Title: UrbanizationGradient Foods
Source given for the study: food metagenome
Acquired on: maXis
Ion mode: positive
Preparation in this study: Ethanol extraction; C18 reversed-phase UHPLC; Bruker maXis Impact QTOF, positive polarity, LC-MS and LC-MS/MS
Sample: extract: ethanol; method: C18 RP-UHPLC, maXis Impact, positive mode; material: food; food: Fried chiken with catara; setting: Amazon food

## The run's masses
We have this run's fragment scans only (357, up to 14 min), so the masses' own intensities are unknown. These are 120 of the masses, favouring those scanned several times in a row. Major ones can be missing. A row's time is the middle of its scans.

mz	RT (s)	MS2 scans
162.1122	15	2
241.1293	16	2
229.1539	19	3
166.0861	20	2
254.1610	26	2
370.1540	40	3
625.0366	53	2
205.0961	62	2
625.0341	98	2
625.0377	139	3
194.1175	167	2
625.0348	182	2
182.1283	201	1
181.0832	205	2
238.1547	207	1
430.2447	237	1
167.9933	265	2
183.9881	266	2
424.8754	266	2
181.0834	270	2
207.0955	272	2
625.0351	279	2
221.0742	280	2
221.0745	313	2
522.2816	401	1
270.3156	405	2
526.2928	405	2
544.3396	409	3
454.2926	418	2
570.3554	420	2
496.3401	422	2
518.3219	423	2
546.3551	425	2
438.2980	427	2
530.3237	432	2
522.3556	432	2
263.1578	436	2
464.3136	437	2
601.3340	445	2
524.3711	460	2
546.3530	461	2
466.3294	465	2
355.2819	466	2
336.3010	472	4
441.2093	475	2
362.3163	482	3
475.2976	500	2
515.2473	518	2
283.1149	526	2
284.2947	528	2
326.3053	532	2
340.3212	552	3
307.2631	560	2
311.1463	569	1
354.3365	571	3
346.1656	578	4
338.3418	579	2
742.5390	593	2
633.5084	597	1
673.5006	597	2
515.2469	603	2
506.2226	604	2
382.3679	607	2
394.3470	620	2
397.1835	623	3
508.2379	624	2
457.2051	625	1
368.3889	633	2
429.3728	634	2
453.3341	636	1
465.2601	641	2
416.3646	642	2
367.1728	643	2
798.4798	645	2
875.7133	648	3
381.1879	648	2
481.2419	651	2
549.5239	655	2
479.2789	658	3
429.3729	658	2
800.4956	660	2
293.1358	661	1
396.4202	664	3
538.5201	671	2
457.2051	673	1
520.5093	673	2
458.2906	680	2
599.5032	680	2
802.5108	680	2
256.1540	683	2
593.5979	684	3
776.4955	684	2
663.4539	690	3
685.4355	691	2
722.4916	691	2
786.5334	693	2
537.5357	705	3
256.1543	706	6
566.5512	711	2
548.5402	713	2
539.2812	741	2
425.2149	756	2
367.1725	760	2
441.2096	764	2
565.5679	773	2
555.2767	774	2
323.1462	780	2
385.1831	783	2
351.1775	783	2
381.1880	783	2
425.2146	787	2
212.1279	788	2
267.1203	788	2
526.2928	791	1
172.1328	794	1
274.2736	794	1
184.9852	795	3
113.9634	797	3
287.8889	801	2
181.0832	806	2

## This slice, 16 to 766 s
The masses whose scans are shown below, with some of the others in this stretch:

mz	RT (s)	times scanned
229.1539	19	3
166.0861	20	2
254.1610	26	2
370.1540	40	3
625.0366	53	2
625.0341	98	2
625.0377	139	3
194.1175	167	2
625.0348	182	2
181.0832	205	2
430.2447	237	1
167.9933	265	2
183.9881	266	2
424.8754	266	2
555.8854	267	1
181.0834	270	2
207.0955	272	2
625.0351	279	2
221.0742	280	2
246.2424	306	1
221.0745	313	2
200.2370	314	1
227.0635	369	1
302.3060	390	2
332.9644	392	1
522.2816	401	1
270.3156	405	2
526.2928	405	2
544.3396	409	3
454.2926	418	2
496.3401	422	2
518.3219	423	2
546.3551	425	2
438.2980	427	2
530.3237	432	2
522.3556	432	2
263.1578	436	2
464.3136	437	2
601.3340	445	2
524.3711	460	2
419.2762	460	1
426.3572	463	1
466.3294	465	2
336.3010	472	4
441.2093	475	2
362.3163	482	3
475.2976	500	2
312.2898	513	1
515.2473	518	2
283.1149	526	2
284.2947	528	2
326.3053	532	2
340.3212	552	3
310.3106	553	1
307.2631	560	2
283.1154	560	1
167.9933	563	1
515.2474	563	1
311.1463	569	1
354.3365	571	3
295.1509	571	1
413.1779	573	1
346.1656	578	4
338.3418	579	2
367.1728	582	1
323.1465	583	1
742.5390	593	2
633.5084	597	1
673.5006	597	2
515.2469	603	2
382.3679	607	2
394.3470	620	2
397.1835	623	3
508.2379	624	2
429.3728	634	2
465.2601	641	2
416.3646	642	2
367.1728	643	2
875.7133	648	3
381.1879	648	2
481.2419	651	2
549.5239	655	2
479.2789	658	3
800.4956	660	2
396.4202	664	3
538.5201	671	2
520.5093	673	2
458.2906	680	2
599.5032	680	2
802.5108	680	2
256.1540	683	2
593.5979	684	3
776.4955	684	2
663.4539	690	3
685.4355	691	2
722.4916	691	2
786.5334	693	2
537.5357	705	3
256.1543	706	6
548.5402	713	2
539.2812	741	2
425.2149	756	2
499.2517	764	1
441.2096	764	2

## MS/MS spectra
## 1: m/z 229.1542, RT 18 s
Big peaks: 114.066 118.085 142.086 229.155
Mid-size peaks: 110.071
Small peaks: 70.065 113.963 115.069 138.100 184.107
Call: Composition C11H21N2O3+; not identified further. A better scan would help confirm this.

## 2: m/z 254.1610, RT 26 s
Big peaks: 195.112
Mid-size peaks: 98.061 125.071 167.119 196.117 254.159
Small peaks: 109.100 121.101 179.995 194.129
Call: [M+H]+ of C11H19N5O2; a weak lead is Verpacamide A, NC(N)=NCCCC1NC(=O)C2CCCN2C1=O or something close to it. Estimated probability 0.67. Likely class: Carboxylic acids and derivatives.
Assigned peaks: 125.071 C6H9N2O+ loss of C5H11N3O; 167.119 C9H15N2O+ loss of C2H5N3O; 194.129 C10H16N3O+ loss of CH4N2O; 195.112 C10H15N2O2+ loss of CH5N3; 254.159 C11H20N5O2+ precursor

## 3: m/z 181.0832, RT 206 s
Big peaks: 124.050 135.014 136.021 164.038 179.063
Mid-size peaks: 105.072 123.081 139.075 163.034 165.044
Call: Best ion formula, uncertain: C8H14NaO3+. This spectrum alone may not be enough to confirm it. Much of the strong signal is not assigned to this ion.

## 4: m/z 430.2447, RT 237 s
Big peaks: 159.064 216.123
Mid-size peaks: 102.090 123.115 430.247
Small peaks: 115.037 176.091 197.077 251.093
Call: Unassigned.

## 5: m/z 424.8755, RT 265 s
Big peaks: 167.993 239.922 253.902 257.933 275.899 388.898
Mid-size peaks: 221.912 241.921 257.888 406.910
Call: Likely inorganic or metal-containing ion. Estimated probability 0.80.

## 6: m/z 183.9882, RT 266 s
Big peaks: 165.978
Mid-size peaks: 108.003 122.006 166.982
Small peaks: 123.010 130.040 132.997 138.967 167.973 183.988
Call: [M+H]+ of C7H5NOS2; best candidate, uncertain: 2-hydroxysulfanyl-1,3-benzothiazole, OSc1nc2ccccc2s1. Estimated probability 0.60.
Assigned peaks: 108.003 C6H4S+•; 122.006 C6H4NS+ loss of CH2OS; 165.978 C7H4NS2+ loss of H2O; 183.988 C7H6NOS2+ precursor
Candidates for C7H5NOS2 [M+H]+, with the chance of each: 2-hydroxysulfanyl-1,3-benzothiazole, OSc1nc2ccccc2s1, p=0.60; not listed, p=0.40

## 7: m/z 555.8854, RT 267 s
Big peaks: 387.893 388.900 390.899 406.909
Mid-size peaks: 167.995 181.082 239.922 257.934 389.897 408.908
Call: Likely inorganic or metal-containing ion. Estimated probability 0.80.

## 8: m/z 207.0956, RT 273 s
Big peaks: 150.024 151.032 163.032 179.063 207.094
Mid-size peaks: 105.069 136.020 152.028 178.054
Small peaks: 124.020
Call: [M+H]+ of C11H14N2S; best candidate, uncertain: N,N-diethyl-1,3-benzothiazol-2-amine, CCN(CC)c1nc2ccccc2s1. Estimated probability 0.66. Likely class: Benzothiazoles.
Assigned peaks: 105.069 C8H9+ loss of C3H6N2S; 136.020 C7H6NS+ loss of C4H9N; 150.024 C7H6N2S+•; 151.032 C7H7N2S+ loss of C4H8; 163.032 C8H7N2S+ loss of C3H8; 179.063 C9H11N2S+ loss of C2H4; 207.094 C11H15N2S+ precursor
Candidates for C11H14N2S [M+H]+, with the chance of each: N,N-diethyl-1,3-benzothiazol-2-amine, CCN(CC)c1nc2ccccc2s1, p=0.66; not listed, p=0.34

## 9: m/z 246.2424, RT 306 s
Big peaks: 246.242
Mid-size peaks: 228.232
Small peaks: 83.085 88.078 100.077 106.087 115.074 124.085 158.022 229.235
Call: Composition C14H32NO2+; not identified further.

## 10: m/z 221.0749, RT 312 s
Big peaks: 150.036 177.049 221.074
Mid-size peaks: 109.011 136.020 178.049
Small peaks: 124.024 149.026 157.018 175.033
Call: [M+H]+ of C11H12N2OS, probably 2-(4-Morpholinyl)benzothiazole, c1ccc2sc(N3CCOCC3)nc2c1. Estimated probability 0.76. Likely class: Benzothiazoles. A better scan would help confirm this.
Assigned peaks: 109.011 C6H5S+ loss of C5H8N2O; 150.036 C8H8NS+ loss of C3H5NO; 175.033 C9H7N2S+ loss of C2H6O; 177.049 C9H9N2S+ loss of C2H4O; 221.074 C11H13N2OS+ precursor
Candidates for C11H12N2OS [M+H]+, with the chance of each: 2-(4-Morpholinyl)benzothiazole, c1ccc2sc(N3CCOCC3)nc2c1, p=0.76; not listed, p=0.24

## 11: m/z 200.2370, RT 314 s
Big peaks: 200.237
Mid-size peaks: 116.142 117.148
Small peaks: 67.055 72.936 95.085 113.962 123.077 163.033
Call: Best ion formula, uncertain: C13H30N+.

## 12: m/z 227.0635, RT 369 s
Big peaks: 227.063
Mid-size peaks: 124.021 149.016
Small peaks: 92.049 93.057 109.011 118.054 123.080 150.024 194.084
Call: [M+H]+ of C13H10N2S; best candidate, uncertain: N-phenyl-1,3-benzothiazol-2-amine, c1ccc(Nc2nc3ccccc3s2)cc1. Estimated probability 0.56. Likely class: Benzothiazoles.
Assigned peaks: 92.049 C6H6N+ loss of C7H5NS; 109.011 C6H5S+ loss of C7H6N2; 124.021 C6H6NS+ loss of C7H5N; 149.016 C7H5N2S+ loss of C6H6; 150.024 C7H6N2S+•; 194.084 C13H10N2+•; 227.063 C13H11N2S+ precursor
Candidates for C13H10N2S [M+H]+, with the chance of each: N-phenyl-1,3-benzothiazol-2-amine, c1ccc(Nc2nc3ccccc3s2)cc1, p=0.56; not listed, p=0.44

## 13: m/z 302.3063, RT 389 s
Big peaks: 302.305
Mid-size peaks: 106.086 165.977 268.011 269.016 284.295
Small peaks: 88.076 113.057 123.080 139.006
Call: Composition C18H40NO2+; not identified further. A better scan would help confirm this.

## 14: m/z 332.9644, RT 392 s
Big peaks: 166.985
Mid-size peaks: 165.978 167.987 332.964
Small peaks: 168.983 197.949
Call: Likely inorganic or metal-containing ion. A better scan would help confirm this. Estimated probability 0.78.

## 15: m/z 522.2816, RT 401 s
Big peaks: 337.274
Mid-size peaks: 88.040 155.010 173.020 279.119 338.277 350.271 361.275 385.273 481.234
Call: Probably LPS 18:2, C24H44NO9P, as [M+H]+. Estimated probability 0.76.
Assigned peaks: 155.010 C3H8O5P+; 173.020 C3H10O6P+; 337.274 C21H37O3+ loss of C3H8NO6P

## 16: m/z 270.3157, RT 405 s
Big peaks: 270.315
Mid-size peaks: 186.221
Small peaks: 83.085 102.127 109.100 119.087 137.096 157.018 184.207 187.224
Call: Composition C18H40N+; not identified further. Estimated probability 0.96. Likely class: Organonitrogen compounds. A better scan would help confirm this.
Assigned peaks: 102.127 C6H16N+ loss of C12H24; 186.221 C12H28N+ loss of C6H12; 270.315 C18H40N+ precursor

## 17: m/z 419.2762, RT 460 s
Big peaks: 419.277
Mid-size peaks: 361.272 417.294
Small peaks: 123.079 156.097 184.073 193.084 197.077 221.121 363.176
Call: Not annotated.

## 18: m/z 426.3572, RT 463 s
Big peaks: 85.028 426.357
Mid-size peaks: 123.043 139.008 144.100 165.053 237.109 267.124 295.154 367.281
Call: Best ion formula, uncertain: C25H48NO4+.

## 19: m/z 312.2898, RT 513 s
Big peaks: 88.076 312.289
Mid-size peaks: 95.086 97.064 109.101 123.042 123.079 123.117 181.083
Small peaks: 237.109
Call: Composition C19H38NO2+; not identified further. A better scan would help confirm this. Estimated probability 0.98.
Assigned peaks: 88.076 C4H10NO+; 95.086 C7H11+; 97.064 C6H9O+; 109.101 C8H13+; 123.117 C9H15+ loss of C10H23NO2; 312.289 C19H38NO2+ precursor

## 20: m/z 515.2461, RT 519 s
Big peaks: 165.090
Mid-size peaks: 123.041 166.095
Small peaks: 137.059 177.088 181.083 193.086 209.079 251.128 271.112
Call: Best ion formula, uncertain: C21H35N6O9+. This spectrum alone may not be enough to confirm it. Estimated probability 0.78.
Assigned peaks: 137.059 C8H9O2+; 165.090 C10H13O2+; 177.088 C7H9N6+; 181.083 C6H9N6O+; 193.086 C11H13O3+; 251.128 C14H19O4+

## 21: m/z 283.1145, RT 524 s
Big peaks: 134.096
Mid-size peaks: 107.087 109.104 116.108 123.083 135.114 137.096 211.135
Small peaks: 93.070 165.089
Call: Best ion formula, uncertain: C12H20NaO6+. A better scan would help confirm this.

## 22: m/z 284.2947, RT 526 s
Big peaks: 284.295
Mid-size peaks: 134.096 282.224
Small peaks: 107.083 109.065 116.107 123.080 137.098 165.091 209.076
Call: Best ion formula, uncertain: C18H38NO+.

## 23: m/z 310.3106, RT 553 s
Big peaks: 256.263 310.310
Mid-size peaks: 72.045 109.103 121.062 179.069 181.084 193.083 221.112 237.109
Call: Best ion formula, uncertain: C20H40NO+.

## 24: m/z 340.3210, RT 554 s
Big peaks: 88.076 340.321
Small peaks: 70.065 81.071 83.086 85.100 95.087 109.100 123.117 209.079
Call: Ion C21H42NO2+, likely [M+H]+ of C21H41NO2; structure open. Estimated probability 0.80.
Assigned peaks: 70.065 C4H8N+; 85.100 C6H13+; 88.076 C4H10NO+; 340.321 C21H42NO2+ precursor
Candidates for C21H41NO2 [M+H]+, with the chance of each: 1-morpholin-4-ylheptadecan-1-one, CCCCCCCCCCCCCCCCC(=O)N1CCOCC1, p=0.28; not listed, p=0.72

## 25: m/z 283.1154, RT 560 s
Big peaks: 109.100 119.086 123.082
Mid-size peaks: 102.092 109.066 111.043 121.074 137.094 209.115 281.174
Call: Losses from the precursor: C2H2O3 to 209.115.

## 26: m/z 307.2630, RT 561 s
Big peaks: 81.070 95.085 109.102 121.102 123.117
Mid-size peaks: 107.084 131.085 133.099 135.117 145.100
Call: Ion C20H35O2+, likely [M+H]+ of C20H34O2; structure open. Estimated probability 0.92. Likely class: Fatty Acyls.
Assigned peaks: 81.070 C6H9+; 95.085 C7H11+; 109.102 C8H13+ loss of C12H22O2; 123.117 C9H15+ loss of C11H20O2; 131.085 C10H11+; 135.117 C10H15+ loss of C10H20O2; 145.100 C11H13+

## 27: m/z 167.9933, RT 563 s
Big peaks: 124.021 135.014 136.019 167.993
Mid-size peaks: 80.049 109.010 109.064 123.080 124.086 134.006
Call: Best ion formula, uncertain: C7H6NS2+. This spectrum alone may not be enough to confirm it. Estimated probability 0.67.
Assigned peaks: 109.010 C6H5S+ loss of CHNS; 124.021 C6H6NS+ loss of CS; 134.006 C7H4NS+ loss of H2S; 135.014 C7H5NS+•; 167.993 C7H6NS2+ precursor
Candidates for C7H5NS2 [M+H]+, with the chance of each: 2-Mercaptobenzothiazole, Sc1nc2ccccc2s1, p=0.31; not listed, p=0.69

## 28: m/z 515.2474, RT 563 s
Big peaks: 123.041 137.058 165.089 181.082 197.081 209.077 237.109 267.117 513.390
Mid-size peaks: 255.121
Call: Best ion formula, uncertain: C23H40NaO11+. A better scan would help confirm this. Estimated probability 0.72.
Assigned peaks: 137.058 C6H10NaO2+; 197.081 C10H13O4+; 267.117 C21H15+

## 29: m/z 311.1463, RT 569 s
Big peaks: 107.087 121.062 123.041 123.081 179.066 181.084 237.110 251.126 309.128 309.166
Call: Best ion formula, uncertain: C14H24NaO6+. Estimated probability 0.81.
Assigned peaks: 121.062 C6H10NaO+ loss of C8H14O5; 181.084 C8H14NaO3+ loss of C6H10O3; 251.126 C12H20NaO4+ loss of C2H4O2

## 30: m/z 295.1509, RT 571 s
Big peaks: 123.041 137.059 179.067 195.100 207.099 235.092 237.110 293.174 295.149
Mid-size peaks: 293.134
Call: Not annotated.

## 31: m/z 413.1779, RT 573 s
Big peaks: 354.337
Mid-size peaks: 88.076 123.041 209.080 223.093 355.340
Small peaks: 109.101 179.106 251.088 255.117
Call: Low-mass fragments fit 109.101 C8H13+, 88.076 C4H10NO+.

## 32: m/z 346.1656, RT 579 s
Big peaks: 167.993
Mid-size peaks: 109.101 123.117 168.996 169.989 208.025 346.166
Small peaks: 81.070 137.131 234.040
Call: Low-mass fragments fit 123.117 C9H15+, 109.101 C8H13+, 81.070 C6H9+.

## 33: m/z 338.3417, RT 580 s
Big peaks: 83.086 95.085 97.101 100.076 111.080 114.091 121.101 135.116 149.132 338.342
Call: Ion C22H44NO+, likely [M+H]+ of C22H43NO; structure open. Estimated probability 0.96. Likely class: Fatty Acyls.
Assigned peaks: 83.086 C6H11+; 95.085 C7H11+; 97.101 C7H13+; 100.076 C5H10NO+; 111.080 C7H11O+; 114.091 C6H12NO+; 121.101 C9H13+; 135.116 C10H15+; 149.132 C11H17+; 338.342 C22H44NO+ precursor

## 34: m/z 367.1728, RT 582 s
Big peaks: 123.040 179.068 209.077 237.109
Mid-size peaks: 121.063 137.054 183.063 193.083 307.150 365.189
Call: Best ion formula, uncertain: C17H28NaO7+. This spectrum alone may not be enough to confirm it. Estimated probability 0.69.
Assigned peaks: 121.063 C6H10NaO+; 179.068 C8H12NaO3+ loss of C9H16O4; 183.063 C7H12NaO4+ loss of C10H16O3; 193.083 C9H14NaO3+ loss of C8H14O4; 307.150 C15H24NaO5+ loss of C2H4O2

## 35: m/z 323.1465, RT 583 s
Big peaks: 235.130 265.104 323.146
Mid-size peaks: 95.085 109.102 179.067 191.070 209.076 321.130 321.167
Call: Low-mass fragments fit 95.085 C7H11+.

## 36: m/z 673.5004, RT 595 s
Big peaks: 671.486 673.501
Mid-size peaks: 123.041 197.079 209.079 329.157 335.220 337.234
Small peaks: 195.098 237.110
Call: Best ion formula, uncertain: C39H70NaO7+. Estimated probability 0.69.
Assigned peaks: 195.098 C9H16NaO3+; 197.079 C8H14NaO4+; 329.157 C14H26NaO7+; 335.220 C18H32NaO4+; 337.234 C18H34NaO4+; 673.501 C39H70NaO7+ precursor

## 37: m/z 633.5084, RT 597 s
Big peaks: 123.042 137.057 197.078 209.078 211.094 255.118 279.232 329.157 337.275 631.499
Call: Composition C39H69O6+; not identified further. A better scan would help confirm this.

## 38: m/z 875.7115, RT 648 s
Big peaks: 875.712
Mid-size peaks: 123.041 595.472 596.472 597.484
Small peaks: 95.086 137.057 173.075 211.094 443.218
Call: Ion C57H95O6+, likely [M+H]+ of C57H94O6; structure open.

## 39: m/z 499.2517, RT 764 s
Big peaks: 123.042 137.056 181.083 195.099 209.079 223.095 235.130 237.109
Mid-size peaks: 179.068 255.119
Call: Best ion formula, uncertain: C23H40NaO10+. This ion alone may not settle the call. Estimated probability 0.52.
Assigned peaks: 179.068 C8H12NaO3+; 181.083 C8H14NaO3+; 195.099 C9H16NaO3+; 223.095 C12H15O4+; 235.130 C12H20NaO3+; 255.119 C11H20NaO5+

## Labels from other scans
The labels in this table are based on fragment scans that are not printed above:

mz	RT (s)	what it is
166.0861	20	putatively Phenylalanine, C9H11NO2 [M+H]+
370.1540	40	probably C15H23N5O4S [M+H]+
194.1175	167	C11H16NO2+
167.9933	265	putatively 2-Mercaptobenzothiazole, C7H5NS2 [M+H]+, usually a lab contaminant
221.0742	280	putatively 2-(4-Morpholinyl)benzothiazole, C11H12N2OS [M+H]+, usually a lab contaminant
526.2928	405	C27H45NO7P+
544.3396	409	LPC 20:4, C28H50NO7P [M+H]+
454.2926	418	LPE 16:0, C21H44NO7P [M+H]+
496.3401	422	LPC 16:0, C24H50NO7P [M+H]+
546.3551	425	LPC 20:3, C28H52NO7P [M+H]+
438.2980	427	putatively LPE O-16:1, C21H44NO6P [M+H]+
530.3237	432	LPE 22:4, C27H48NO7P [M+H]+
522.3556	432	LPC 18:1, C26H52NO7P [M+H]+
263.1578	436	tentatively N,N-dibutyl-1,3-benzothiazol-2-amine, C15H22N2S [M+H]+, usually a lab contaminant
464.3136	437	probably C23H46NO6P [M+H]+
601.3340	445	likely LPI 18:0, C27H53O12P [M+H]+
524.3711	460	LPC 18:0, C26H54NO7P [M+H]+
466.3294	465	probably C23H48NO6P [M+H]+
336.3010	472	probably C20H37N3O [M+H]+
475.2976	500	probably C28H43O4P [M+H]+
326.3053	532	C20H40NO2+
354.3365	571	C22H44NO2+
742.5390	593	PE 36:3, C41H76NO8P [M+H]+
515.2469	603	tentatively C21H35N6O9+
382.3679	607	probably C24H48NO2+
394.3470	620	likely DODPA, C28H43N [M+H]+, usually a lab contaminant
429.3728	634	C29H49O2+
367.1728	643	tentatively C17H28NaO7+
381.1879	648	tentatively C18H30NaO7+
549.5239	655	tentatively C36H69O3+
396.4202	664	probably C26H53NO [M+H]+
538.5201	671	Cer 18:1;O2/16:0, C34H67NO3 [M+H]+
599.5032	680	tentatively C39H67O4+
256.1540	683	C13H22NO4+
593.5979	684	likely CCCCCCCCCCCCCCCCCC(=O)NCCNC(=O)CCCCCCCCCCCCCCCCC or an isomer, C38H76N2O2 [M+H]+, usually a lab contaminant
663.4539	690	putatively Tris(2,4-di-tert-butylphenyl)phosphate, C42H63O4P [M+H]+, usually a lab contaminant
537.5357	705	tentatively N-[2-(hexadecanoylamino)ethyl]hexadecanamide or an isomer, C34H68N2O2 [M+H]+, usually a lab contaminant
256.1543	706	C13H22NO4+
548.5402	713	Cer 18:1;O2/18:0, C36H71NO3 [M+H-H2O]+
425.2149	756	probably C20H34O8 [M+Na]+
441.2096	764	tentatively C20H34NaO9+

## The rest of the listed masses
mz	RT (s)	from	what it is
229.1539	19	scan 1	probably C11H21N2O3+
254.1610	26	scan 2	tentatively Verpacamide A or an isomer, C11H19N5O2 [M+H]+
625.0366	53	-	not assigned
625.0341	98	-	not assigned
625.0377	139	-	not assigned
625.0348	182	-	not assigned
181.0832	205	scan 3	tentatively C8H14NaO3+ (the spectrum may be mixed)
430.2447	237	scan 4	not assigned
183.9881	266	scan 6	tentatively 2-hydroxysulfanyl-1,3-benzothiazole, C7H5NOS2 [M+H]+, usually a lab contaminant
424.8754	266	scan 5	probably an inorganic or metal-containing ion
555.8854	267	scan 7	probably an inorganic or metal-containing ion
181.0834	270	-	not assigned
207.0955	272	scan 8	tentatively N,N-diethyl-1,3-benzothiazol-2-amine, C11H14N2S [M+H]+, usually a lab contaminant
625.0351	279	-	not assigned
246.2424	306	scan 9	probably C14H32NO2+
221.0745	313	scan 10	likely 2-(4-Morpholinyl)benzothiazole, C11H12N2OS [M+H]+, usually a lab contaminant
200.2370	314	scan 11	tentatively C13H30N+
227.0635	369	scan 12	tentatively N-phenyl-1,3-benzothiazol-2-amine, C13H10N2S [M+H]+, usually a lab contaminant
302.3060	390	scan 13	probably C18H40NO2+
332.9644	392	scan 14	probably an inorganic or metal-containing ion
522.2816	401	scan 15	likely LPS 18:2, C24H44NO9P [M+H]+
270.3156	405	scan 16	probably C18H40N+
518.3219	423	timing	probably [M+Na]+ of the molecule that gives 496.3401 (LPC 16:0)
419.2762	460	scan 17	not assigned
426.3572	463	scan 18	tentatively C25H48NO4+
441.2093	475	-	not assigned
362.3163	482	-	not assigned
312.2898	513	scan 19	probably C19H38NO2+
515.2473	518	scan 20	tentatively C21H35N6O9+
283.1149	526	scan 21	tentatively C12H20NaO6+
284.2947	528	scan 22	tentatively C18H38NO+
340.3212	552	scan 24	probably C21H41NO2 [M+H]+
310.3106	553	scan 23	tentatively C20H40NO+
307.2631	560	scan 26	probably C20H34O2 [M+H]+
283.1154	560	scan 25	not assigned
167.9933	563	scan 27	tentatively C7H6NS2+
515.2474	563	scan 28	tentatively C23H40NaO11+
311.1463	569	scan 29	tentatively C14H24NaO6+
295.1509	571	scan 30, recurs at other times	not assigned (perhaps background, or a peak's tail)
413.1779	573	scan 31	not assigned
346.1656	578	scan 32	not assigned
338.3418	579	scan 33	probably C22H43NO [M+H]+
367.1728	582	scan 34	tentatively C17H28NaO7+
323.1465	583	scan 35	not assigned
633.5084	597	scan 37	probably C39H69O6+
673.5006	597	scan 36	tentatively C39H70NaO7+
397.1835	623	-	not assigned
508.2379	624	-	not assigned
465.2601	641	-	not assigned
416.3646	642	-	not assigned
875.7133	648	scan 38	probably C57H94O6 [M+H]+
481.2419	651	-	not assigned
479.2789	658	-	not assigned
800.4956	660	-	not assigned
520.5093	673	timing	probably [M+H-H2O]+ of the molecule that gives 538.5201 (Cer 18:1;O2/16:0)
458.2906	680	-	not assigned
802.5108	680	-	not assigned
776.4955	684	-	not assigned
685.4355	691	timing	probably [M+Na]+ of the molecule that gives 663.4539 (putatively Tris(2,4-di-tert-butylphenyl)phosphate), usually a lab contaminant
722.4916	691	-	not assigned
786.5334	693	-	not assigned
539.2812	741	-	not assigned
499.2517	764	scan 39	tentatively C23H40NaO10+

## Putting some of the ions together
- At 422 s, 2 masses probably come from one molecule, LPC 16:0 (C24H50NO7P): 496.3401 [M+H]+ and 518.3219 [M+Na]+.
- At 671 s, 2 masses probably come from one molecule, Cer 18:1;O2/16:0 (C34H67NO3): 538.5201 [M+H]+ and 520.5093 [M+H-H2O]+.
- At 690 s, 2 masses probably come from one molecule, putatively Tris(2,4-di-tert-butylphenyl)phosphate (C42H63O4P), usually a lab contaminant: 663.4539 [M+H]+ and 685.4355 [M+Na]+.